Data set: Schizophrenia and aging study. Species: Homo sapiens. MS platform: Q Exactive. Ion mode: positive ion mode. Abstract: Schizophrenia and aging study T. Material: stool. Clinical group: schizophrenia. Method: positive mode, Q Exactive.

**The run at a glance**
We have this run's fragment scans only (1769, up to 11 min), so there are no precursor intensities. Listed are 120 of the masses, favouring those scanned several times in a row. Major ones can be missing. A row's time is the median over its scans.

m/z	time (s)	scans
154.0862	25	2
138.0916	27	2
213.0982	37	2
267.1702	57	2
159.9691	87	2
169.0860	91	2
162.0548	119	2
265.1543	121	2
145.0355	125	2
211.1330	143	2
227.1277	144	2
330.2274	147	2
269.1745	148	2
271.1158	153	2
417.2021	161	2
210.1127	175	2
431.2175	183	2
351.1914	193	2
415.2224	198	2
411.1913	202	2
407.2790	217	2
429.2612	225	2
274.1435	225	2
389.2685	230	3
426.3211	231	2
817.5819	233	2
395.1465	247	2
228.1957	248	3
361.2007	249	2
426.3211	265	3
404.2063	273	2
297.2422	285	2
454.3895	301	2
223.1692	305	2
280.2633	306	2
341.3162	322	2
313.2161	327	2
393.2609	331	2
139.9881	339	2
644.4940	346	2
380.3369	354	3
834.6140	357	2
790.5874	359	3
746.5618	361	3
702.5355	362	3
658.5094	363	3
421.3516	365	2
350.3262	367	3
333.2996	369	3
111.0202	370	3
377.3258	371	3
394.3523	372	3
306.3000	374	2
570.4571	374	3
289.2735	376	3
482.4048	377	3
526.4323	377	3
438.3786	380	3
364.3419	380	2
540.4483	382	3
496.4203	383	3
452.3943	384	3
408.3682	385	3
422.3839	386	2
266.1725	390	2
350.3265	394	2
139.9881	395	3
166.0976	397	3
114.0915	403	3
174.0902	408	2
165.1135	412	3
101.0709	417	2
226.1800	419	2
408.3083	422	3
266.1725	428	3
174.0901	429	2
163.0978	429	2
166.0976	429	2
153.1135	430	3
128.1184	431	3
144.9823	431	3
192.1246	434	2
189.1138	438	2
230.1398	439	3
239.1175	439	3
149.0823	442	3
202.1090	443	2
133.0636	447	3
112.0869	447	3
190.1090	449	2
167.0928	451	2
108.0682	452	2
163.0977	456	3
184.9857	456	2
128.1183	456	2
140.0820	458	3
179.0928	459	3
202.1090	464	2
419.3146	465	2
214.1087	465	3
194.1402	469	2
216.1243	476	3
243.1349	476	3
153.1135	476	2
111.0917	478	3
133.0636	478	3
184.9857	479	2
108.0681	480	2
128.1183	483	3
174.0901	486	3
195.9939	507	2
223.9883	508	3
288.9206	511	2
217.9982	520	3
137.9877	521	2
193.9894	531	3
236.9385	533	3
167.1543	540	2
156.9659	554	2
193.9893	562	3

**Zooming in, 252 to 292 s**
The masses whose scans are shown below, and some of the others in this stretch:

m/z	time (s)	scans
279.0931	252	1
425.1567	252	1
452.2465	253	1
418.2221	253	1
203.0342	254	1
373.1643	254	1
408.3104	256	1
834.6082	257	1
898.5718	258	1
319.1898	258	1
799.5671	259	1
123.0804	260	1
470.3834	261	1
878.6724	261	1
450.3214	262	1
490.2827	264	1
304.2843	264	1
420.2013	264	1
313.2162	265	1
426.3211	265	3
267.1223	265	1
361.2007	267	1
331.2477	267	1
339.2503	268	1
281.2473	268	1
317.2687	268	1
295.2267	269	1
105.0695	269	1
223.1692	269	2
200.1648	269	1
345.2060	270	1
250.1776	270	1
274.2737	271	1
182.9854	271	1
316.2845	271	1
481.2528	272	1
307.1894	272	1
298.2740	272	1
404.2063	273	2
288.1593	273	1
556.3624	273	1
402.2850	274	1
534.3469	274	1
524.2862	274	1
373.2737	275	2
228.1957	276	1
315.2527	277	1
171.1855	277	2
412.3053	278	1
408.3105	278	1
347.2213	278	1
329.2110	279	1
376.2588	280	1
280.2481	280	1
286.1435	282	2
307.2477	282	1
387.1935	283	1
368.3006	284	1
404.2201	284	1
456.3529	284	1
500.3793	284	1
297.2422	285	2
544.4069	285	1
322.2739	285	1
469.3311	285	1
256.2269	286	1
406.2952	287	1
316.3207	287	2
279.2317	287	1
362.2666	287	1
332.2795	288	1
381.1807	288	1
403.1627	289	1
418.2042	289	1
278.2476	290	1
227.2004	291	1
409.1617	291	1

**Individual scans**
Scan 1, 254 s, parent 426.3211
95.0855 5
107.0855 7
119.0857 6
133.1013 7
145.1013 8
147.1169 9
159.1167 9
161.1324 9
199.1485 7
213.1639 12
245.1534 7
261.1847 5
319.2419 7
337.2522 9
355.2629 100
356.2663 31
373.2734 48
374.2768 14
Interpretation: Assigned ions: 373.2734 C24H37O3+, 355.2629 C24H35O2+. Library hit: cholic acid; C24H40O5; [M+NH4]+; CC(CCC(=O)O)C1CCC2C3C(O)CC4CC(O)CCC4(C)C3CC(O)C12C.

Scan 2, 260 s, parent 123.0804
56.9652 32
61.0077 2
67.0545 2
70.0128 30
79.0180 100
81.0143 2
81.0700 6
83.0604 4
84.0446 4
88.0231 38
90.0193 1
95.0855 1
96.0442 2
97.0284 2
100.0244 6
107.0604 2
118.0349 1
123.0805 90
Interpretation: Peaks explained: 81.0700 C6H9+, 79.0180 C5H3O+. C8H11O+; most likely C8H10O as [M+H]+. No structure assigned.

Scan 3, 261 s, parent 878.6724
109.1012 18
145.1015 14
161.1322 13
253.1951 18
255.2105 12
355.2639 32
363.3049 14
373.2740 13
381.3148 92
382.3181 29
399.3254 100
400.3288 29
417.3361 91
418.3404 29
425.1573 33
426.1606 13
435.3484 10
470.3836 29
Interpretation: Small ions: 161.1322 C12H17+, 145.1015 C11H13+, 109.1012 C8H13+.

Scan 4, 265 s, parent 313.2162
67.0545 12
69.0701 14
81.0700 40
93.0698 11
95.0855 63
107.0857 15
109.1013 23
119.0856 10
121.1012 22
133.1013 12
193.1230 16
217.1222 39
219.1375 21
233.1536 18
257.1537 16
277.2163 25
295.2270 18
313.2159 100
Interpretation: Fragments: 219.1375 C14H19O2+, 217.1222 C14H17O2+, 121.1012 C9H13+, 109.1013 C8H13+, 95.0855 C7H11+, 81.0700 C6H9+. Composition C21H29O2+; not identified further.
Chance of each structure:
11-Hydroxy-THC, CCCCCc1cc(O)c2c(c1)OC(C)(C)C1CCC(CO)=CC21 as [M+H-H2O]+, p=0.08
8-Hydroxy-delta-9-THC, CCCCCc1cc(O)c2c(c1)OC(C)(C)C1CC(O)C(C)=CC21 as [M+H-H2O]+, p=0.08
Cannabielsoin, C=C(C)C1CCC(C)(O)C2Oc3cc(CCCCC)cc(O)c3C12 as [M+H-H2O]+, p=0.08
C=C1CCC2C(c3c(O)cc(CCCCC)cc3OC2(C)C)C1O as [M+H-H2O]+, p=0.08
2-hex-4-ynyl-2-methyl-7-pentylchromen-5-ol, CC#CCCCC1(C)C=Cc2c(O)cc(CCCCC)cc2O1 as [M+H]+, p=0.03
other, p=0.65

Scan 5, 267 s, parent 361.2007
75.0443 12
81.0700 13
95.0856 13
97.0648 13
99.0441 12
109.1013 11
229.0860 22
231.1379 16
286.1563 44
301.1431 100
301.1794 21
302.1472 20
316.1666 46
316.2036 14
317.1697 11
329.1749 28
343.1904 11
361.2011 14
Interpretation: Assigned ions: 329.1749 C20H25O4+, 301.1431 C18H21O4+, 229.0860 C14H13O3+. Composition C21H29O5+; not identified further.

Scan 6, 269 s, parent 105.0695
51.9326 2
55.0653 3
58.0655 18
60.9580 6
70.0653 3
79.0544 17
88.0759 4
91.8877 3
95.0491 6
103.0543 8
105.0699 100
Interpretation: Small ions: 103.0543 C8H7+, 79.0544 C6H7+.

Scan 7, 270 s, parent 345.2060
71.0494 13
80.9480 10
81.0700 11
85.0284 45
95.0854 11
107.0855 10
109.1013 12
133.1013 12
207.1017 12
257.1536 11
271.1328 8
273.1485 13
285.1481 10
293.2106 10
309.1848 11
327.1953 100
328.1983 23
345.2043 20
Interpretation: Composition C21H29O4+; not identified further.

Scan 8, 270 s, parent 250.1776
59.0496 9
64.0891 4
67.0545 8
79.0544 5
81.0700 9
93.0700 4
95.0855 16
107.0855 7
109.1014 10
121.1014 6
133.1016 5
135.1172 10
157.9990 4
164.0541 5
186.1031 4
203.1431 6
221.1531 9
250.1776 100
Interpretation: C13H25NNaO2+; most likely C13H25NO2 as [M+Na]+. No structure assigned. Another ion of the same compound would help confirm this.

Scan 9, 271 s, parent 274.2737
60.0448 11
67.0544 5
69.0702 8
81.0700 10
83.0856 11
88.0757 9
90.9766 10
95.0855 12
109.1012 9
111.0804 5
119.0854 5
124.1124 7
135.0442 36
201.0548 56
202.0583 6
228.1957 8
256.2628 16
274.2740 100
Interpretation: Tentative composition C16H36NO2+.

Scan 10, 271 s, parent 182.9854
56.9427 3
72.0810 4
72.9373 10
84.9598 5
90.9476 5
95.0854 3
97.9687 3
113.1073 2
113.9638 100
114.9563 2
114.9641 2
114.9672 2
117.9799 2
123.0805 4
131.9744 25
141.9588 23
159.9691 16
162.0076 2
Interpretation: Reads as inorganic or metal-containing ion.

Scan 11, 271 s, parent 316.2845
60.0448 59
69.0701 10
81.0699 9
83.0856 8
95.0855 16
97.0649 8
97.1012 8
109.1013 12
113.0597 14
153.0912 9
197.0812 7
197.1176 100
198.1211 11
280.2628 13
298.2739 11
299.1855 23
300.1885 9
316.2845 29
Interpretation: C18H38NO3+; most likely C18H37NO3 as [M+H]+. No structure assigned.

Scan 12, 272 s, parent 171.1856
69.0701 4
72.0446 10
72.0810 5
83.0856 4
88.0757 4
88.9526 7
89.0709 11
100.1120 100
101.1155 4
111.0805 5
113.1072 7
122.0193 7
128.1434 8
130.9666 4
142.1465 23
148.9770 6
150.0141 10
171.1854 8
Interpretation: Assigned ions: 128.1434 C8H18N+, 113.1072 C6H13N2+, 100.1120 C6H14N+. C10H23N2+; most likely C10H22N2 as [M+H]+. No structure assigned.
Chance of each structure for C10H22N2 [M+H]+:
N,N,N',N'-tetraethylethene-1,2-diamine, CCN(C=CN(CC)CC)CC, p=0.17
other, p=0.83

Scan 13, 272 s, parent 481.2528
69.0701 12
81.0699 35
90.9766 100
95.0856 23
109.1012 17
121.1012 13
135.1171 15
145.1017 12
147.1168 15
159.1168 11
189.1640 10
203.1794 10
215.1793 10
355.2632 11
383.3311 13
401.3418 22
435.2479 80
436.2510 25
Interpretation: Mass differences fit CH2O2 to 435.2479. Small ions: 147.1168 C11H15+, 135.1171 C10H15+, 109.1012 C8H13+, 95.0856 C7H11+, 81.0699 C6H9+.

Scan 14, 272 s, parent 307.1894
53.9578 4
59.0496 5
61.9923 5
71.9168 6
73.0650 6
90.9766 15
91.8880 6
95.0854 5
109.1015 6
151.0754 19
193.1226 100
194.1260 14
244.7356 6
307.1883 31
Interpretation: Tentative composition C18H27O4+. A better scan would help confirm this.

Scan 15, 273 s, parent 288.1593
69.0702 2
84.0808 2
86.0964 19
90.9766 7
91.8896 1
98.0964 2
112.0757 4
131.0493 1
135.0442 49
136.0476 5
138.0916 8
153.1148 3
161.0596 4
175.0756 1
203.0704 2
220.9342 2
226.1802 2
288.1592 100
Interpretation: Characteristic ions: 135.0442 methylenedioxybenzyl or methoxybenzoyl. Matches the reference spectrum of Piperanine. Formula C17H21NO3, ion [M+H]+, structure O=C(C=CCCc1ccc2c(c1)OCO2)N1CCCCC1.

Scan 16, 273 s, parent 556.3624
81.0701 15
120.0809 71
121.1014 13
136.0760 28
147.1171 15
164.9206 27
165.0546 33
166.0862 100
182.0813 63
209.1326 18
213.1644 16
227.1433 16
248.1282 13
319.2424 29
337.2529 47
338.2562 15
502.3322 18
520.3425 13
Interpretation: Assigned product ions: 182.0813 C9H12NO3+, 166.0862 C9H12NO2+, 120.0809 C8H10N+. C33H50NO6+; most likely C33H49NO6 as [M+H]+. No structure assigned. Class: Steroids and steroid derivatives.
Chance of each structure for C33H49NO6 [M+H]+:
Phe-CA, CC(CCC(=O)NC(Cc1ccccc1)C(=O)O)C1CCC2C3C(O)CC4CC(O)CCC4(C)C3CC(O)C12C, p=0.26
Tyr-HDCA, CC(CCC(=O)NC(Cc1ccc(O)cc1)C(=O)O)C1CCC2C3CC(O)C4CC(O)CCC4(C)C3CCC12C (in silico), p=0.12
other, p=0.62

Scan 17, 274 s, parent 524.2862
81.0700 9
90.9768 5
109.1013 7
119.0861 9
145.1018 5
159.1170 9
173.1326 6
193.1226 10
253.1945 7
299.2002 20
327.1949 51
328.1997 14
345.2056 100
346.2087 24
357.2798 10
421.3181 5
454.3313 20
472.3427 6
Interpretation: Small ions: 173.1326 C13H17+, 159.1170 C12H15+, 109.1013 C8H13+, 81.0700 C6H9+.

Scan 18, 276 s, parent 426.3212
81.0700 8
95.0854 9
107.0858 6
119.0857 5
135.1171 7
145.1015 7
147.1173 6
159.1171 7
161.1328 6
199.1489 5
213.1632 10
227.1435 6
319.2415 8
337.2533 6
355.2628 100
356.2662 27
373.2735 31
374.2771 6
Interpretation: Assigned product ions: 373.2735 C24H37O3+, 355.2628 C24H35O2+, 213.1632 C16H21+, 135.1171 C10H15+, 95.0854 C7H11+, 81.0700 C6H9+. [M+NH4]+ of C24H40O5. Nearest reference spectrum cholic acid, OC1CC2C(C(O)CC3CC(O)CCC32C)C2CCC(C(C)CCC(=O)O)C12C; the fit is partial, so an isomer is as likely.

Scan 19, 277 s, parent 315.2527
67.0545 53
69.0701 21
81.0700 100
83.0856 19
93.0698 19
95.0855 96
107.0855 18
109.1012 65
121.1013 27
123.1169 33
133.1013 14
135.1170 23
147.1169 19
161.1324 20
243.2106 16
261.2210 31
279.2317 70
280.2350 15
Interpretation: Fragment formulas: 95.0855 C7H11+, 81.0700 C6H9+. C18H35O4+; most likely C18H34O4 as [M+H]+. No structure assigned.
Chance of each structure for C18H34O4 [M+H]+:
18-hydroxy-(9,10)-epoxy-octadecanoate, O=C(O)CCCCCCCC1OC1CCCCCCCCO, p=0.10
other, p=0.90

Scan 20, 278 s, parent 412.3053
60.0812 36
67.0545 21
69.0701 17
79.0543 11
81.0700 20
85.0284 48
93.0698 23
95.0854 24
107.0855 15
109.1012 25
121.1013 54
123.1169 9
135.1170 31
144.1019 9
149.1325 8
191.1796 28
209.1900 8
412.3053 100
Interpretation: Assigned ions: 191.1796 C14H23+, 135.1170 C10H15+, 121.1013 C9H13+, 109.1012 C8H13+, 85.0284 C4H5O2+, 60.0812 C3H10N+. Fragments are those of a acylcarnitine. Mass fits CAR 16:2;O, C23H41NO5, as [M+H]+.

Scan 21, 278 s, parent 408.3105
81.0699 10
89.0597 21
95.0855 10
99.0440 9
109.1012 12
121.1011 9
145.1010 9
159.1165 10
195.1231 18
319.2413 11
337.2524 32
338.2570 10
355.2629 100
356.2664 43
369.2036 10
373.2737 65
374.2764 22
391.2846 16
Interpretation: Fragment formulas: 373.2737 C24H37O3+, 355.2629 C24H35O2+, 337.2524 C24H33O+. [M+NH4]+ of C24H38O4; a weak lead is 7alpha-hydroxy-3-oxo-5beta-cholan-24-oate, CC(CCC(=O)O)C1CCC2C3C(O)CC4CC(=O)CCC4(C)C3CCC12C or something close to it.

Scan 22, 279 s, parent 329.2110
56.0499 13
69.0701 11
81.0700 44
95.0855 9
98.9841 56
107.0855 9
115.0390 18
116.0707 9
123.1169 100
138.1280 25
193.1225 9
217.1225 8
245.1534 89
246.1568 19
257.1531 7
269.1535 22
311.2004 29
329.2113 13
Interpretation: Assigned ions: 311.2004 C21H27O2+, 269.1535 C18H21O2+, 245.1534 C16H21O2+, 123.1169 C9H15+, 115.0390 C5H7O3+, 81.0700 C6H9+. Composition C21H29O3+; not identified further.
Chance of each structure for C21H28O3 [M+H]+:
Avarone A, CC1=CCCC2C1(C)CCC(C)C2(C)CC1=CC(=O)C=C(O)C1=O, p=0.07
21-Hydroxy-ent-isozonarone, CC1=CCC2C(C)(C)CCCC2(C)C1CC1=C(O)C(=O)C=CC1=O, p=0.04
other, p=0.89

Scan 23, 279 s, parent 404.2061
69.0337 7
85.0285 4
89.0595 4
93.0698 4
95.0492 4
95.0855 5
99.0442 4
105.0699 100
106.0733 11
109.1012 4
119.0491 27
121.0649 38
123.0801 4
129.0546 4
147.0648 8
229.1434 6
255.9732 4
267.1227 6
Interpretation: Fragments: 121.0649 C8H9O+, 119.0491 C8H7O+, 105.0699 C8H9+. C22H30NO6+; most likely C22H26O6 as [M+NH4]+. No structure assigned.
Chance of each structure for C22H26O6 [M+NH4]+:
Cc1ccc(C2OC3COC(c4ccc(C)cc4)OC3C(C(O)CO)O2)cc1, p=0.47
Cc1ccc(C2OCC(C(O)C(O)C3COC(c4ccc(C)cc4)O3)O2)cc1, p=0.09
Cc1ccccc1C1OC2COC(c3ccccc3C)OC2C(C(O)CO)O1, p=0.04
Cc1ccc(C2OCC(C3OC(c4ccc(C)cc4)OC3C(O)CO)O2)cc1, p=0.03
other, p=0.37

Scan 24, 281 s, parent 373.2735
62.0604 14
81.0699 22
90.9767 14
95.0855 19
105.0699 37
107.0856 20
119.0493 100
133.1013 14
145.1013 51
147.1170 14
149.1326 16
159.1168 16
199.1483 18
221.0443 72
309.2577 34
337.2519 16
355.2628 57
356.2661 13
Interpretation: Appears at about the same time as scan 21, and together they fit one molecule, C24H38O4, as [M+NH4]+ there and [M+H-H2O]+ here. That would make the ion C24H37O3+.

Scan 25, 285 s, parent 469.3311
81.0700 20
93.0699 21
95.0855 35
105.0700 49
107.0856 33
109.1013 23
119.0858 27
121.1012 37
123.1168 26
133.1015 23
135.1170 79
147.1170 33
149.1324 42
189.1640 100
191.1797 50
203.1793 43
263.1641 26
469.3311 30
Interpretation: Peaks explained: 191.1797 C14H23+, 189.1640 C14H21+, 135.1170 C10H15+, 105.0700 C8H9+. C30H45O4+; most likely C30H44O4 as [M+H]+. No structure assigned. Class: Prenol lipids.

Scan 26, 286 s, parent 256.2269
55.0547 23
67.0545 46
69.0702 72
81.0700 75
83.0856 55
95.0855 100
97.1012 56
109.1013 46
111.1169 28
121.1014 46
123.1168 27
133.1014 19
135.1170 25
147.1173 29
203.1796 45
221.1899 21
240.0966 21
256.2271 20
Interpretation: Peaks explained: 95.0855 C7H11+, 81.0700 C6H9+. Composition C15H30NO2+; not identified further.

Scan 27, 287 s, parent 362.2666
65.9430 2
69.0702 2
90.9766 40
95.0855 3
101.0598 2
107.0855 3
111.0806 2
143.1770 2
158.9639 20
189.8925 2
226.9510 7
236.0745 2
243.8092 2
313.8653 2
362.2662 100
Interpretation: Small ions: 111.0806 C7H11O+, 107.0855 C8H11+, 101.0598 C5H9O2+, 95.0855 C7H11+.

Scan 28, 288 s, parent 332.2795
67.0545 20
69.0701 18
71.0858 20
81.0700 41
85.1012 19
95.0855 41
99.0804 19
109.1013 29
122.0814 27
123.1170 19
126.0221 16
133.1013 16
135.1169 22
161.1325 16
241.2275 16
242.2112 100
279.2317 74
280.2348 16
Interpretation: Composition C18H38NO4+; not identified further.

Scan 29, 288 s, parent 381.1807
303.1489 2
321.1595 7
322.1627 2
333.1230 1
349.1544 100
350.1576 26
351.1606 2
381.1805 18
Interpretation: Assigned ions: 349.1544 C21H21N2O3+, 321.1595 C20H21N2O2+. C22H25N2O4+; most likely C22H24N2O4 as [M+H]+. No structure assigned.
Chance of each structure for C22H24N2O4 [M+H]+:
CCC12C=CC(=O)N3CCC4(C(=C(C(=O)OC)C1)Nc1cc(OC)ccc14)C32, p=0.08
CCC12C=CCN3CCC4(C(=Nc5cc(OC)ccc54)C(C(=O)OC)C1=O)C32, p=0.04
other, p=0.88

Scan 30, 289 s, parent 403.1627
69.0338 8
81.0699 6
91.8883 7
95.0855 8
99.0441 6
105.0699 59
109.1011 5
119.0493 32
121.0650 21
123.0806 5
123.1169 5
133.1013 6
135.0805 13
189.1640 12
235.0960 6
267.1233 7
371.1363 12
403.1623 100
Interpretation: Appears at about the same time as scan 29, and the two masses fit one molecule, C22H24N2O4, as [M+H]+ there and [M+Na]+ here. That would make the ion C22H24N2NaO4+.

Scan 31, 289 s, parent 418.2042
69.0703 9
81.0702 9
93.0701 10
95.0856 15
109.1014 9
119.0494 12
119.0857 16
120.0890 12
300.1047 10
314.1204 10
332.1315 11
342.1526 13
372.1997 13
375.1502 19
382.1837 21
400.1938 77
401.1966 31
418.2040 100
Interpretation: Fragments: 400.1938 C23H30NO3S+, 382.1837 C23H28NO2S+, 119.0857 C9H11+, 95.0856 C7H11+. Tentative composition C23H32NO4S+.

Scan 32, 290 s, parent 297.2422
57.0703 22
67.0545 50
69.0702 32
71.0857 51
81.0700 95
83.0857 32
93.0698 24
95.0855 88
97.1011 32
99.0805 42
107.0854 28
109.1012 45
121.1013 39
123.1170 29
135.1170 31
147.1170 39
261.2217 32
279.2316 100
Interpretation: Peaks explained: 279.2316 C18H31O2+, 95.0855 C7H11+, 81.0700 C6H9+, 71.0857 C5H11+. Composition C18H33O3+; not identified further.

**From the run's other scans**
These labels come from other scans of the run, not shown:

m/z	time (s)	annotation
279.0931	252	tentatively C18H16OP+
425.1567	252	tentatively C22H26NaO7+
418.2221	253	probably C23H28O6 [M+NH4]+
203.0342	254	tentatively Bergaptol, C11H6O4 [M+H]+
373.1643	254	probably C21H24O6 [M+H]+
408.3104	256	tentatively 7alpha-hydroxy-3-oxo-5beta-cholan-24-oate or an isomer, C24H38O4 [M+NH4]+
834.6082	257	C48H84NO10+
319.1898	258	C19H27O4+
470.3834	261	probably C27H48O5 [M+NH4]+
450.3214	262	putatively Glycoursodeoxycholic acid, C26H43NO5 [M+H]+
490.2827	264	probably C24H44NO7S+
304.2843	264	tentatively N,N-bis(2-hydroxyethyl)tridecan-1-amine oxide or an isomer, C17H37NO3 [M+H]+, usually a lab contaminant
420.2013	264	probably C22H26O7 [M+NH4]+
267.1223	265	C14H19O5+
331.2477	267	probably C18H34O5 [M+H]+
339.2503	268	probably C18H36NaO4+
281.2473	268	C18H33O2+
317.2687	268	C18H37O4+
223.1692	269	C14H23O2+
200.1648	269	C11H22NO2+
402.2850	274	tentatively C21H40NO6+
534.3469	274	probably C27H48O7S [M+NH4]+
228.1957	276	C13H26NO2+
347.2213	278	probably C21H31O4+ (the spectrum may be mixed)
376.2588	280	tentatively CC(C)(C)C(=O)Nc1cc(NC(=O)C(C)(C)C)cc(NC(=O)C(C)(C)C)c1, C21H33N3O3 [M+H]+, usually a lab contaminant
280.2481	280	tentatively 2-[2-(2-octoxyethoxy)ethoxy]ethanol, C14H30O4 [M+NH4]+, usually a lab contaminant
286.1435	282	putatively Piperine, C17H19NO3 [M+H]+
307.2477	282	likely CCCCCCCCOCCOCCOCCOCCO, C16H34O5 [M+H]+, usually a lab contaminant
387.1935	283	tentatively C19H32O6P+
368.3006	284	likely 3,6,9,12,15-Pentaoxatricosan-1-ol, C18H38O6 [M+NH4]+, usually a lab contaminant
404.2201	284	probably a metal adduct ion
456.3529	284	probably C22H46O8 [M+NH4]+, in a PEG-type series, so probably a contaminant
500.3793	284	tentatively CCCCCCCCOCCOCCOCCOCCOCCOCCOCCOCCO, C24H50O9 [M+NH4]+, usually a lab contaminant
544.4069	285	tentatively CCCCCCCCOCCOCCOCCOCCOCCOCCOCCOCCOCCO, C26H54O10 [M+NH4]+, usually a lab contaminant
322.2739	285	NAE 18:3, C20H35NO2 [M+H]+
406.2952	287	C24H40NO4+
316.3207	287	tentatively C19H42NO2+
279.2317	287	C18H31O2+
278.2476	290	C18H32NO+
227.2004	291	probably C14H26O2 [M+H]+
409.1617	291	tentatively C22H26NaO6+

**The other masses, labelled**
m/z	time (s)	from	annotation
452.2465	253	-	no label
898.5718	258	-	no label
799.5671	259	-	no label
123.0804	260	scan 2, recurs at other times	probably C8H10O [M+H]+ (perhaps background, or a peak's tail)
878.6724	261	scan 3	no label
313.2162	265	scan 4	C21H29O2+
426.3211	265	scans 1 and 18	putatively cholic acid, C24H40O5 [M+NH4]+
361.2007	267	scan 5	C21H29O5+
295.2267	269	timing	probably [M+H-2H2O]+ of the molecule that gives 331.2477 (C18H34O5)
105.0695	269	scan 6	no label
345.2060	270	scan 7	C21H29O4+
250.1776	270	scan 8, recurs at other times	probably C13H25NO2 [M+Na]+ (perhaps background, or a peak's tail)
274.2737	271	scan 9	tentatively C16H36NO2+
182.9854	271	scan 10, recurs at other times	probably an inorganic or metal-containing ion (perhaps background, or a peak's tail)
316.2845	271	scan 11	probably C18H37NO3 [M+H]+
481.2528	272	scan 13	no label
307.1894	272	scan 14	tentatively C18H27O4+
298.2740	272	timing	probably [M+H-H2O]+ of the molecule that gives 316.2845 (C18H37NO3)
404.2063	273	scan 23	probably C22H26O6 [M+NH4]+
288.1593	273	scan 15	putatively Piperanine, C17H21NO3 [M+H]+
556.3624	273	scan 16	probably C33H49NO6 [M+H]+
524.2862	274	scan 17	no label
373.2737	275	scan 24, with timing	probably [M+H-H2O]+ of the molecule that gives 408.3105 (tentatively 7alpha-hydroxy-3-oxo-5beta-cholan-24-oate or an isomer)
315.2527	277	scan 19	probably C18H34O4 [M+H]+
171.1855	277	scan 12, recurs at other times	probably C10H22N2 [M+H]+ (perhaps background, or a peak's tail)
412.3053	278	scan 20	CAR 16:2;O, C23H41NO5 [M+H]+
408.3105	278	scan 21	tentatively 7alpha-hydroxy-3-oxo-5beta-cholan-24-oate or an isomer, C24H38O4 [M+NH4]+
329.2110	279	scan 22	C21H29O3+
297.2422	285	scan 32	C18H33O3+
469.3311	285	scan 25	probably C30H44O4 [M+H]+
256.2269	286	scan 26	C15H30NO2+
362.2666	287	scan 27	no label
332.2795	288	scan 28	C18H38NO4+
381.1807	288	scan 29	probably C22H24N2O4 [M+H]+
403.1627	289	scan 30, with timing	probably [M+Na]+ of the molecule that gives 381.1807 (C22H24N2O4)
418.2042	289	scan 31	tentatively C23H32NO4S+

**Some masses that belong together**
- At 267 s, 2 masses probably come from one molecule, C18H34O5: 331.2477 [M+H]+ and 295.2267 [M+H-2H2O]+.
- At 271 s, 2 masses probably come from one molecule, C18H37NO3: 316.2845 [M+H]+ and 298.2740 [M+H-H2O]+.
- At 278 s, 2 masses probably come from one molecule, tentatively 7alpha-hydroxy-3-oxo-5beta-cholan-24-oate or an isomer (C24H38O4): 408.3105 [M+NH4]+ and 373.2737 [M+H-H2O]+.
- At 288 s, 2 masses probably come from one molecule, C22H24N2O4: 381.1807 [M+H]+ and 403.1627 [M+Na]+.